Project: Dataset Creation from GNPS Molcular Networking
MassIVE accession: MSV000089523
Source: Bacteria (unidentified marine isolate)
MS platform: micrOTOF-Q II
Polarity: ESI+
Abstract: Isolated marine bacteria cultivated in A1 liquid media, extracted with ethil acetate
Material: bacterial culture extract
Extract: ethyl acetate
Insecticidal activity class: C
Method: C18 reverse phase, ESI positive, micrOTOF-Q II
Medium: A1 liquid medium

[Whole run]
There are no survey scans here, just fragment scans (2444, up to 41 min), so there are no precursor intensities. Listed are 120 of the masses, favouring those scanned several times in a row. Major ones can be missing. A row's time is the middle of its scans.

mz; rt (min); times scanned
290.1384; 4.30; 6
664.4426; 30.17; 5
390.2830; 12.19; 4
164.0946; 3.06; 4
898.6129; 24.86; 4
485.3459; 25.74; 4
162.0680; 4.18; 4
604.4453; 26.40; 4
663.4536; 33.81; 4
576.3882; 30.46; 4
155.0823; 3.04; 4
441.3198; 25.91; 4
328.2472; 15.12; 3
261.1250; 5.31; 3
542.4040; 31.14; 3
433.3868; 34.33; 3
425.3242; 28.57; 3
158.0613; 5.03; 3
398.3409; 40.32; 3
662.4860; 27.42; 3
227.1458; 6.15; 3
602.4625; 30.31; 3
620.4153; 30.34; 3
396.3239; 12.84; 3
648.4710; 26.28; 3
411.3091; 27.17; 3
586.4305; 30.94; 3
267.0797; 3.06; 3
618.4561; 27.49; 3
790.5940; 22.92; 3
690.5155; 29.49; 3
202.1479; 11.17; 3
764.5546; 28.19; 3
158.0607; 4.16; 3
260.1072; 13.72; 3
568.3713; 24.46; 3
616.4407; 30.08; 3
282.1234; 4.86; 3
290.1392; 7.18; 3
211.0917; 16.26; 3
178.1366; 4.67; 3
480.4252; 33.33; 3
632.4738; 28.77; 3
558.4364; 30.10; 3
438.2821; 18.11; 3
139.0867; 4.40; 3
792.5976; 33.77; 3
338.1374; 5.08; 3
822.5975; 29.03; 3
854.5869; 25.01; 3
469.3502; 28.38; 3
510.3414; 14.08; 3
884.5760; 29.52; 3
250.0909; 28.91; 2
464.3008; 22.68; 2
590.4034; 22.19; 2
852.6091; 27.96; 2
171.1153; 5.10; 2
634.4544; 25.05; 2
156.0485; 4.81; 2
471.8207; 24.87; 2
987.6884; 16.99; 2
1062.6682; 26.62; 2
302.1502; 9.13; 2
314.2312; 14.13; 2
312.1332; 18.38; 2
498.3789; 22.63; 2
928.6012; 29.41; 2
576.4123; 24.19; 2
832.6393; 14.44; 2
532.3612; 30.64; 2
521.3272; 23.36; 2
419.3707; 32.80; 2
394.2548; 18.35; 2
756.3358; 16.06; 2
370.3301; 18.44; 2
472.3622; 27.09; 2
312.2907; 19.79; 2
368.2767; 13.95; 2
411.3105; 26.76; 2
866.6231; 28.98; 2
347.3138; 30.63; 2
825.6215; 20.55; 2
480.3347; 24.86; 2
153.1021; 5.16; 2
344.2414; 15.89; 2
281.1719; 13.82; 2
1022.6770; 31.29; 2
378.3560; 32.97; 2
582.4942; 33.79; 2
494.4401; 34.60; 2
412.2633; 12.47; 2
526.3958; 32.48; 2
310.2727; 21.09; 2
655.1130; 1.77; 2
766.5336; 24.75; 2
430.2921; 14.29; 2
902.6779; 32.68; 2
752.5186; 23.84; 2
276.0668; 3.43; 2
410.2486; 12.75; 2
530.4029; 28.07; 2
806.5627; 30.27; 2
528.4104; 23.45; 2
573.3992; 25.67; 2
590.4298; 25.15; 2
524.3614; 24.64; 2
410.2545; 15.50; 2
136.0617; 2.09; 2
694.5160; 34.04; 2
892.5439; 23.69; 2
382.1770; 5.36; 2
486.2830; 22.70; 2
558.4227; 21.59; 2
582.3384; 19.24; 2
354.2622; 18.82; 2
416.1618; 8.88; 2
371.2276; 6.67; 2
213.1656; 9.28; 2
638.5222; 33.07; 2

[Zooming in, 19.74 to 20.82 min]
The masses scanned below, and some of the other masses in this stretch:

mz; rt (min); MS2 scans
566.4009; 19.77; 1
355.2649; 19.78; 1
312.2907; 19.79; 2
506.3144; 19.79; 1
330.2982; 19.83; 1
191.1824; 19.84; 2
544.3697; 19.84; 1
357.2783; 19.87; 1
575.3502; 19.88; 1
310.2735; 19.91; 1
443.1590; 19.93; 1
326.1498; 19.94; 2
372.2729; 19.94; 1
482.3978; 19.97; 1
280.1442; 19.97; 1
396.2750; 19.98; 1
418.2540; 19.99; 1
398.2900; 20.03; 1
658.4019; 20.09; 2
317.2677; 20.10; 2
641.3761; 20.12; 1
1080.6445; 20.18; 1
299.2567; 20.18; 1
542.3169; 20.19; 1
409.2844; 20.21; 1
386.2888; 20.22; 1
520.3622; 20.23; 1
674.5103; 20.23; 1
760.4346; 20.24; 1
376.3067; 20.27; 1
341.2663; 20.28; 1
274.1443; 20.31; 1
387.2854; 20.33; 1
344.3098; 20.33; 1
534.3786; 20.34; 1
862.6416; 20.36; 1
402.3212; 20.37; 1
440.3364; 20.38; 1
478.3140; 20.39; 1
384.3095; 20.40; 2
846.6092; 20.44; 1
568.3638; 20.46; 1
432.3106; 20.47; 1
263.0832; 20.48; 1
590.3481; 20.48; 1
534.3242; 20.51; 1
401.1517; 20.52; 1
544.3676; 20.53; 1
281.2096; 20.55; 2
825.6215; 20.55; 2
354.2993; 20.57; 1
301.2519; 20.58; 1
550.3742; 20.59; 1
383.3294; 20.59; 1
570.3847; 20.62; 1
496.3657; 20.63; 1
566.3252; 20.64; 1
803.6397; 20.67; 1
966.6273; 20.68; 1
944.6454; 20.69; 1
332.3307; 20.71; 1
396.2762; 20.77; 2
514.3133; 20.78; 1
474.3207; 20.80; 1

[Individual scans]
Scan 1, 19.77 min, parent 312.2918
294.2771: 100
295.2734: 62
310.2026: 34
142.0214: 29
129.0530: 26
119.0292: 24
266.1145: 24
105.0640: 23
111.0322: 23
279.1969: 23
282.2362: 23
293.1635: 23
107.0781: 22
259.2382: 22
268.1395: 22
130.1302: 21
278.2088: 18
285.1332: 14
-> Tentative composition C19H38NO2+. Some main peaks are unassigned, so the spectrum may be mixed.

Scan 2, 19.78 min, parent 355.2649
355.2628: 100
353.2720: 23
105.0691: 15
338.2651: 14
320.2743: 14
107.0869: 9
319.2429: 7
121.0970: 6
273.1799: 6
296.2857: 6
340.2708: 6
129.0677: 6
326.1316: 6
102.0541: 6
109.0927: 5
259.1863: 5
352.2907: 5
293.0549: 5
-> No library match. Formula: undetermined. Neutral losses: 2 H2O to 319.2429. By mass alone: 107.0869 C8H11+, 102.0541 C4H8NO2+.

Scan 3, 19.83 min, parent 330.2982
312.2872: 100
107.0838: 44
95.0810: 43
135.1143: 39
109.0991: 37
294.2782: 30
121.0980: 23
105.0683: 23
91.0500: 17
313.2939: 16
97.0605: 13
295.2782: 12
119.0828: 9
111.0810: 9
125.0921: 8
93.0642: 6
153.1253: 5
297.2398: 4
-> Tentative composition C19H40NO3+.
Annotated peaks:
- 105.0683 C8H9+
- 107.0838 C8H11+
- 109.0991 C8H13+
- 111.0810 C7H11O+
- 135.1143 C10H15+
- 153.1253 C10H17O+
- 294.2782 C19H36NO+ (2 H2O lost)
- 312.2872 C19H38NO2+ (H2O lost)

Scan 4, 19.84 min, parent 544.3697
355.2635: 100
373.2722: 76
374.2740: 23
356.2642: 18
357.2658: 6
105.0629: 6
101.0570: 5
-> Likely formula C32H46O6 ([M+NH4]+, ion C32H50NO6+). Class: Steroids and steroid derivatives.
Annotated peaks:
- 355.2635 C24H35O2+ (C8H15NO4 lost)
- 373.2722 C24H37O3+ (C8H13NO3 lost)

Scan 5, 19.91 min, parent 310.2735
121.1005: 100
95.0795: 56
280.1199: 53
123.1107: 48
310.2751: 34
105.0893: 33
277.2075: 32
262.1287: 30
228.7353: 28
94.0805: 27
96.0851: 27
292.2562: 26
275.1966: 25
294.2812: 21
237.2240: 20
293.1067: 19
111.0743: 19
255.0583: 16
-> Tentative composition C19H36NO2+. Some main peaks are unassigned, so the spectrum may be mixed.

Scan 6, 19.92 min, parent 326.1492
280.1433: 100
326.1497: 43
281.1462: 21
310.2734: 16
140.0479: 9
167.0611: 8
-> Likely formula C18H19N3O3 ([M+H]+, ion C18H20N3O3+).
Annotated peaks:
- 140.0479 C10H6N+ (C8H14N2O3 lost)
- 167.0611 C11H7N2+ (C7H13NO3 lost)
- 280.1433 C17H18N3O+ (CH2O2 lost)
- 326.1497 C18H20N3O3+ (precursor)
Candidates for C18H19N3O3 [M+H]+, with the chance of each:
- CC(C)CC(NC(=O)c1cc2c(cn1)[nH]c1ccccc12)C(=O)O (0.09)
- CCC(C)C(NC(=O)c1cc2c(cn1)[nH]c1ccccc12)C(=O)O (0.05)
- something else (0.86)

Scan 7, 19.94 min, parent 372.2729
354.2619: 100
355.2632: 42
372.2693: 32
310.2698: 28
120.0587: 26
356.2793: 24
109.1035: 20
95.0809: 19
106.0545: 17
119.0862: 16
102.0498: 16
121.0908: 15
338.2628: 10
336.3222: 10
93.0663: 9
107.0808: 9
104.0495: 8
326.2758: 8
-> Tentative composition C20H38NO5+.

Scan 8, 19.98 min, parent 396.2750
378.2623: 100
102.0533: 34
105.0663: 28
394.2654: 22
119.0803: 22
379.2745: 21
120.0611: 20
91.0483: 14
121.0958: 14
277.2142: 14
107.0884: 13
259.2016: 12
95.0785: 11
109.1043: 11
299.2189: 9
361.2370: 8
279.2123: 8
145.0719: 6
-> The ion is C22H38NO5+.

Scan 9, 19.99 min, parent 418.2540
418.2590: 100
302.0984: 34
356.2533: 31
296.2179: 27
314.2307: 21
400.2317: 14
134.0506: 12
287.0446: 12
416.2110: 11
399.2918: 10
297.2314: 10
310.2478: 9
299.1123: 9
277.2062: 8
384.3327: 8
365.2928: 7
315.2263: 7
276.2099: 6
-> The ion is C22H37NNaO5+. Another ion of the same compound would help confirm this.

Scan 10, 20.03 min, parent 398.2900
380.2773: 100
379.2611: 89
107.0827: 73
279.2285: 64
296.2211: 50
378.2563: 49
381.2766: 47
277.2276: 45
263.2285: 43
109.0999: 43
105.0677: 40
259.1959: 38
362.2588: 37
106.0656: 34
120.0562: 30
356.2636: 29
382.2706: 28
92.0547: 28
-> Tentative composition C22H40NO5+.

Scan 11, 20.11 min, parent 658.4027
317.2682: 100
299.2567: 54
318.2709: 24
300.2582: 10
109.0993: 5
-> Tentative composition C30H60NO14+.
Annotated peaks:
- 109.0993 C8H13+
- 299.2567 C18H35O3+
- 317.2682 C18H37O4+

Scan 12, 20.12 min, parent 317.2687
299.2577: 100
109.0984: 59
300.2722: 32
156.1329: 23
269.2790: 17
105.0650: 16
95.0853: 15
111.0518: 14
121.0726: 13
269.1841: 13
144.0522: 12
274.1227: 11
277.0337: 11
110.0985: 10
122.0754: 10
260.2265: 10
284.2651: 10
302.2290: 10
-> Tentative composition C18H37O4+. Possibly formed in the source. Some main peaks are unassigned, so the spectrum may be mixed.

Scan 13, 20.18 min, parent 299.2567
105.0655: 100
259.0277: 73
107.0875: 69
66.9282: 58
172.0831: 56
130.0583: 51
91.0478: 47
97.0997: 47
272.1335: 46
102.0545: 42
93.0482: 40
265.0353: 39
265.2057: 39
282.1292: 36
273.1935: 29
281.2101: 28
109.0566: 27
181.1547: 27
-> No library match. Formula: undetermined. By mass alone: 97.0997 C7H13+.

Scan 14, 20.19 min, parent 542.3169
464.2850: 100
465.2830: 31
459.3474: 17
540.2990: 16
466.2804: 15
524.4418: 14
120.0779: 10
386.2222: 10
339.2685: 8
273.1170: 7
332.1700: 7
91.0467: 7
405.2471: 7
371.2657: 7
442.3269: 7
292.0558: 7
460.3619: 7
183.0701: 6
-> [M+H]+ of C28H47NO7S; best candidate, uncertain: CC(=O)OC1CCC2(C)C(C1)CC(O)C1C2CCC2(C)C(C(C)CCC(=O)NCCS(=O)(=O)O)CCC12.
Annotated peaks:
- 332.1700 C15H26NO7+
- 386.2222 C16H36NO7S+ (C12H12 lost)
- 442.3269 C28H44NO3+
- 464.2850 C26H42NO4S+ (C2H6O3 lost)
Candidates for C28H47NO7S [M+H]+, with the chance of each:
- CC(=O)OC1CCC2(C)C(C1)CC(O)C1C2CCC2(C)C(C(C)CCC(=O)NCCS(=O)(=O)O)CCC12 (0.68)
- something else (0.32)

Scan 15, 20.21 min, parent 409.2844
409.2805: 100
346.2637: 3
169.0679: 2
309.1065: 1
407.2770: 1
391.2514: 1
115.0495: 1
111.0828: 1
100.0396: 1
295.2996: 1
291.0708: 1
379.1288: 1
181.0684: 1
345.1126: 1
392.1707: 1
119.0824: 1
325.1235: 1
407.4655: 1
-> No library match. Formula: undetermined. By mass alone: 100.0396 C4H6NO2+.

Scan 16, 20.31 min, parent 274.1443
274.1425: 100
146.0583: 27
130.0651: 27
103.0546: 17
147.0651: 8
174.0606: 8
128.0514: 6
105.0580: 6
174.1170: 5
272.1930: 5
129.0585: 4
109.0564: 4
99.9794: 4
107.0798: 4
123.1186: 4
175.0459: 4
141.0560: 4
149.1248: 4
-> Likely formula C16H19NO3 ([M+H]+, ion C16H20NO3+).
Annotated peaks:
- 103.0546 C8H7+ (C8H13NO3 lost)
- 130.0651 C9H8N+ (C7H12O3 lost)
- 146.0583 C9H8NO+ (C7H12O2 lost)
- 274.1425 C16H20NO3+ (precursor)

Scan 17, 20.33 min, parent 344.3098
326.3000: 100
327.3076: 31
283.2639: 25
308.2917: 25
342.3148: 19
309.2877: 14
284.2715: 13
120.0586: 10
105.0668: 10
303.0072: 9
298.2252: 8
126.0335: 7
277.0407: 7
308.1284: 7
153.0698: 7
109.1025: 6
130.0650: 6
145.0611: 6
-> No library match. Formula: undetermined. Neutral losses: H2O to 326.3000. By mass alone: 109.1025 C8H13+.

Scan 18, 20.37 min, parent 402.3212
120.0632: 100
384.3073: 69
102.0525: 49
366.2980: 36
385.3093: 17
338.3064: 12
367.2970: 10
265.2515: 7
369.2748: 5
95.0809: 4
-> Likely formula C22H43NO5 ([M+H]+, ion C22H44NO5+). Class: Carboxylic acids and derivatives.
Annotated peaks:
- 120.0632 C4H10NO3+
- 265.2515 C18H33O+ (C4H11NO4 lost)
- 338.3064 C21H40NO2+ (CH2O2 + H2O lost)
- 366.2980 C22H40NO3+ (2 H2O lost)
- 384.3073 C22H42NO4+ (H2O lost)

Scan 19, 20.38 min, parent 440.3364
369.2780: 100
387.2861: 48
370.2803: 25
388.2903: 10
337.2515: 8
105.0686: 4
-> The ion is C25H46NO5+. Class: Steroids and steroid derivatives.
Annotated peaks:
- 105.0686 C8H9+
- 337.2515 C24H33O+
- 369.2780 C25H37O2+
- 387.2861 C25H39O3+ (2 H2O + NH3 lost)

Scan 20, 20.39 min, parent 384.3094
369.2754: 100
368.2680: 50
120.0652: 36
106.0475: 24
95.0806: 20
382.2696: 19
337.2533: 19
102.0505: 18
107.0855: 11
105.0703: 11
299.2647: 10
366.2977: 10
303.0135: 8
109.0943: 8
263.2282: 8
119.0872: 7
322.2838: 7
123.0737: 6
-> Comes out with scan 18, and together they fit one molecule, C22H43NO5, as [M+H]+ there and [M+H-H2O]+ here. The ion is then C22H42NO4+.

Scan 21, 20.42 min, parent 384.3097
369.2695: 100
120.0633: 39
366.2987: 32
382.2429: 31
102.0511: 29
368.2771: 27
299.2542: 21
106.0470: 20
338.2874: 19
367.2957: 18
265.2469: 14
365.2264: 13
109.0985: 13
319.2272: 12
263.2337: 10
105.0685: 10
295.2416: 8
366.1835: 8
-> Elutes with scan 18, and together they fit one molecule, C22H43NO5, as [M+H]+ there and [M+H-H2O]+ here. The ion is then C22H42NO4+.

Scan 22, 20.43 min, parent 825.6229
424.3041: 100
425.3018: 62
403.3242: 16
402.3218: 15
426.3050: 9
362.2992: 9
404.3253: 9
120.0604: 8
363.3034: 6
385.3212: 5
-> Likely formula C22H43NO5 ([2M+Na]+, ion C44H86N2NaO10+). Class: Carboxylic acids and derivatives. Another ion of the same compound would help confirm this.
Annotated peaks:
- 362.2992 C21H41NNaO2+
- 402.3218 C22H44NO5+
- 403.3242 C23H44N2NaO2+

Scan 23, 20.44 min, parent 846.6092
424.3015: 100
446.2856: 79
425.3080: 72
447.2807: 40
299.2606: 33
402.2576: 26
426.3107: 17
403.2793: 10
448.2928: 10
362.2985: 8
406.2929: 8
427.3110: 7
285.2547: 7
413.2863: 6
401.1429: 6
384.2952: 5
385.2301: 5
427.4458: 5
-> Tentative composition C50H85O10+. What was isolated is the M+1 isotope of that ion.

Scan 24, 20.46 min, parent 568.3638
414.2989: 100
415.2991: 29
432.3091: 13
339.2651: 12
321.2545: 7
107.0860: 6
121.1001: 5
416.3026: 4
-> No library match. Candidate ion formulas, none certain: C34H50NO6+, score 0.33; C27H55NO9P+, score 0.14. By mass alone: 107.0860 C8H11+.

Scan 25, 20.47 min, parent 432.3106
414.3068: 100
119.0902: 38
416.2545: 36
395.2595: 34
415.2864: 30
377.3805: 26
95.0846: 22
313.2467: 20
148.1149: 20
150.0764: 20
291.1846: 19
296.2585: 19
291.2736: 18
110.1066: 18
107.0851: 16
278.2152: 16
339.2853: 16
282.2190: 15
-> Tentative composition C24H43NNaO4+. Another ion of the same compound would help confirm this. Some main peaks are unassigned, so the spectrum may be mixed.

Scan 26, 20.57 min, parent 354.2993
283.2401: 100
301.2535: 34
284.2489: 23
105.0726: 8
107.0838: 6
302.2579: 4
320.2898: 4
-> Tentative composition C21H40NO3+. Class: Steroids and steroid derivatives.
Annotated peaks:
- 107.0838 C8H11+
- 283.2401 C21H31+
- 301.2535 C21H33O+ (2 H2O + NH3 lost)
Candidates for C21H36O3 [M+NH4]+, with the chance of each:
- CC(O)C1CCC2C3CCC4CC(O)CCC4(C)C3C(O)CC12C (0.20)
- CCC1CCC2C3C(O)CC4CC(O)CCC4(C)C3CC(O)C12C (0.07)
- CC(O)C1CCC2C3CC(O)C4CC(O)CCC4(C)C3CCC12C (0.04)
- something else (0.69)

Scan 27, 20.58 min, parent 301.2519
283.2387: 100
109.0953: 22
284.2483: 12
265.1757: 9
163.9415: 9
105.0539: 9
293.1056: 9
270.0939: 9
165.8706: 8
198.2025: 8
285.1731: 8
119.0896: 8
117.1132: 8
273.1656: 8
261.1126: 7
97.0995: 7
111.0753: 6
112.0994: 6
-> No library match. Candidate ion formulas, none certain: C21H33O+, score 0.52; C16H33N2O3+, score 0.20. If C21H33O+: peaks explained: 283.2387 C21H31+, 97.0995 C7H13+. Neutral losses: H2O to 283.2387.

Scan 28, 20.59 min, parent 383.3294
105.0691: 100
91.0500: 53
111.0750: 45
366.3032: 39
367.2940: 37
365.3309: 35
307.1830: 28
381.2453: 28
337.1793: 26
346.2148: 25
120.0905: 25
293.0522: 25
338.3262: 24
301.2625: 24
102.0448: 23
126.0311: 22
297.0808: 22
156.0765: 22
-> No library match. Formula: undetermined. Neutral losses: NH3 to 366.3032.

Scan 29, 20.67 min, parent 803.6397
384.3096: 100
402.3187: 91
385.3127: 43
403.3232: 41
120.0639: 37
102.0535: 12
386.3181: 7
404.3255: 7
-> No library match. Formula: undetermined. By mass alone: 120.0639 C4H10NO3+, 102.0535 C4H8NO2+.

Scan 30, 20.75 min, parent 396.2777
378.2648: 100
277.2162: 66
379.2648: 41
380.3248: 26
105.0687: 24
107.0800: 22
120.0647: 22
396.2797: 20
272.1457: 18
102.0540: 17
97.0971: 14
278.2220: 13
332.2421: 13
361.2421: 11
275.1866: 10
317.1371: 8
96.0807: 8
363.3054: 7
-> Tentative composition C22H38NO5+.
Annotated peaks:
- 96.0807 C6H10N+
- 102.0540 C4H8NO2+
- 105.0687 C8H9+
- 120.0647 C4H10NO3+
- 272.1457 C13H22NO5+ (C9H16 lost)
- 277.2162 C18H29O2+ (C4H9NO3 lost)
- 332.2421 C17H34NO5+ (C5H4 lost)
- 378.2648 C22H36NO4+ (H2O lost)

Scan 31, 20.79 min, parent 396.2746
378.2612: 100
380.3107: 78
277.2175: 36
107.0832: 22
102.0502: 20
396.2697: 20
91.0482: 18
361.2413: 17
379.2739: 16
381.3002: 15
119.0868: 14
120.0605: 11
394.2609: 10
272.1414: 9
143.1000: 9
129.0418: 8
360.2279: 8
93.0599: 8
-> Tentative composition C22H38NO5+.
Annotated peaks:
- 107.0832 C8H11+
- 119.0868 C9H11+
- 277.2175 C18H29O2+ (C4H9NO3 lost)
- 378.2612 C22H36NO4+ (H2O lost)
- 396.2697 C22H38NO5+ (precursor)

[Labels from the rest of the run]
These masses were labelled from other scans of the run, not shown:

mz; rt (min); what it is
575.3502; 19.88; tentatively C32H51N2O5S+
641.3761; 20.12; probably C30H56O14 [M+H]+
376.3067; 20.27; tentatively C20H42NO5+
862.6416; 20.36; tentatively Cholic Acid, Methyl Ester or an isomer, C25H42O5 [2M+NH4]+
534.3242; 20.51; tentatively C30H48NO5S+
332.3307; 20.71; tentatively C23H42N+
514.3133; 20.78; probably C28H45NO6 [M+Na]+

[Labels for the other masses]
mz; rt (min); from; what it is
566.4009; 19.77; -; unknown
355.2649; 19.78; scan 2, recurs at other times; unknown (perhaps background, or a peak's tail)
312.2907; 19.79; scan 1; tentatively C19H38NO2+ (the spectrum may be mixed)
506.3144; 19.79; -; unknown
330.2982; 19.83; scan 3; tentatively C19H40NO3+
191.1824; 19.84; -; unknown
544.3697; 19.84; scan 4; probably C32H46O6 [M+NH4]+
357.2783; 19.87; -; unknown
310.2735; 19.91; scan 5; tentatively C19H36NO2+ (the spectrum may be mixed)
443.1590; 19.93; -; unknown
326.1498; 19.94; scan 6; probably C18H19N3O3 [M+H]+
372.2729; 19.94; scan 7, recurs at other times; tentatively C20H38NO5+ (perhaps background, or a peak's tail)
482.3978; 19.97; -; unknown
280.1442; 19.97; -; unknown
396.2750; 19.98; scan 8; probably C22H38NO5+
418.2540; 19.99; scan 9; probably C22H37NNaO5+
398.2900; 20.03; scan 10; tentatively C22H40NO5+
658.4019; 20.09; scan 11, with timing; probably [M+NH4]+ of the molecule that gives 641.3761 (C30H56O14)
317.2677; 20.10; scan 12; tentatively C18H37O4+ (the spectrum may be mixed)
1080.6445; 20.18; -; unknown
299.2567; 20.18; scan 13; unknown
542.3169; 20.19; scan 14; tentatively CC(=O)OC1CCC2(C)C(C1)CC(O)C1C2CCC2(C)C(C(C)CCC(=O)NCCS(=O)(=O)O)CCC12, C28H47NO7S [M+H]+
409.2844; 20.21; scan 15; unknown
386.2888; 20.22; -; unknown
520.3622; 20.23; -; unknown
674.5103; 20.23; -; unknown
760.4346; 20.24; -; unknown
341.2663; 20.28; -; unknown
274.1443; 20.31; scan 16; probably C16H19NO3 [M+H]+
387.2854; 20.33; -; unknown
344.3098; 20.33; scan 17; unknown
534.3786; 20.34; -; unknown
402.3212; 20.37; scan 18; probably C22H43NO5 [M+H]+
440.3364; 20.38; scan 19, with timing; probably [M+NH4]+ of the molecule that gives 862.6416 (tentatively Cholic Acid, Methyl Ester or an isomer)
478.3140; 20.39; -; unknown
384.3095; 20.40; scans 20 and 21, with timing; probably [M+H-H2O]+ of the molecule that gives 402.3212 (C22H43NO5)
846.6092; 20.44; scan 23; perhaps an isotope peak of C50H85O10+
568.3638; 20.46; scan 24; unknown
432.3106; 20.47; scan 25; tentatively C24H43NNaO4+ (the spectrum may be mixed)
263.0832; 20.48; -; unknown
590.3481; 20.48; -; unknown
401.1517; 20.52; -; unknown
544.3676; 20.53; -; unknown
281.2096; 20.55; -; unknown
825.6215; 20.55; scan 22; probably C22H43NO5 [2M+Na]+
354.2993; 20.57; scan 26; tentatively C21H40NO3+
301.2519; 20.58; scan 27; unknown
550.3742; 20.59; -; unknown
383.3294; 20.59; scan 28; unknown
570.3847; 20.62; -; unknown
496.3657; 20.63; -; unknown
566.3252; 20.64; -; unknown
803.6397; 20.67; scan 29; unknown
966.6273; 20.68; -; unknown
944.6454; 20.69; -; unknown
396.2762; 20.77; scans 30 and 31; tentatively C22H38NO5+
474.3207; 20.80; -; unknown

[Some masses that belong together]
- At 20.12 min, 2 masses probably come from one molecule, C30H56O14: 641.3761 [M+H]+ and 658.4019 [M+NH4]+.
- At 20.36 min, 2 masses probably come from one molecule, tentatively Cholic Acid, Methyl Ester or an isomer (C25H42O5): 862.6416 [2M+NH4]+ and 440.3364 [M+NH4]+.
- At 20.37 min, 2 masses probably come from one molecule, C22H43NO5: 402.3212 [M+H]+ and 384.3095 [M+H-H2O]+.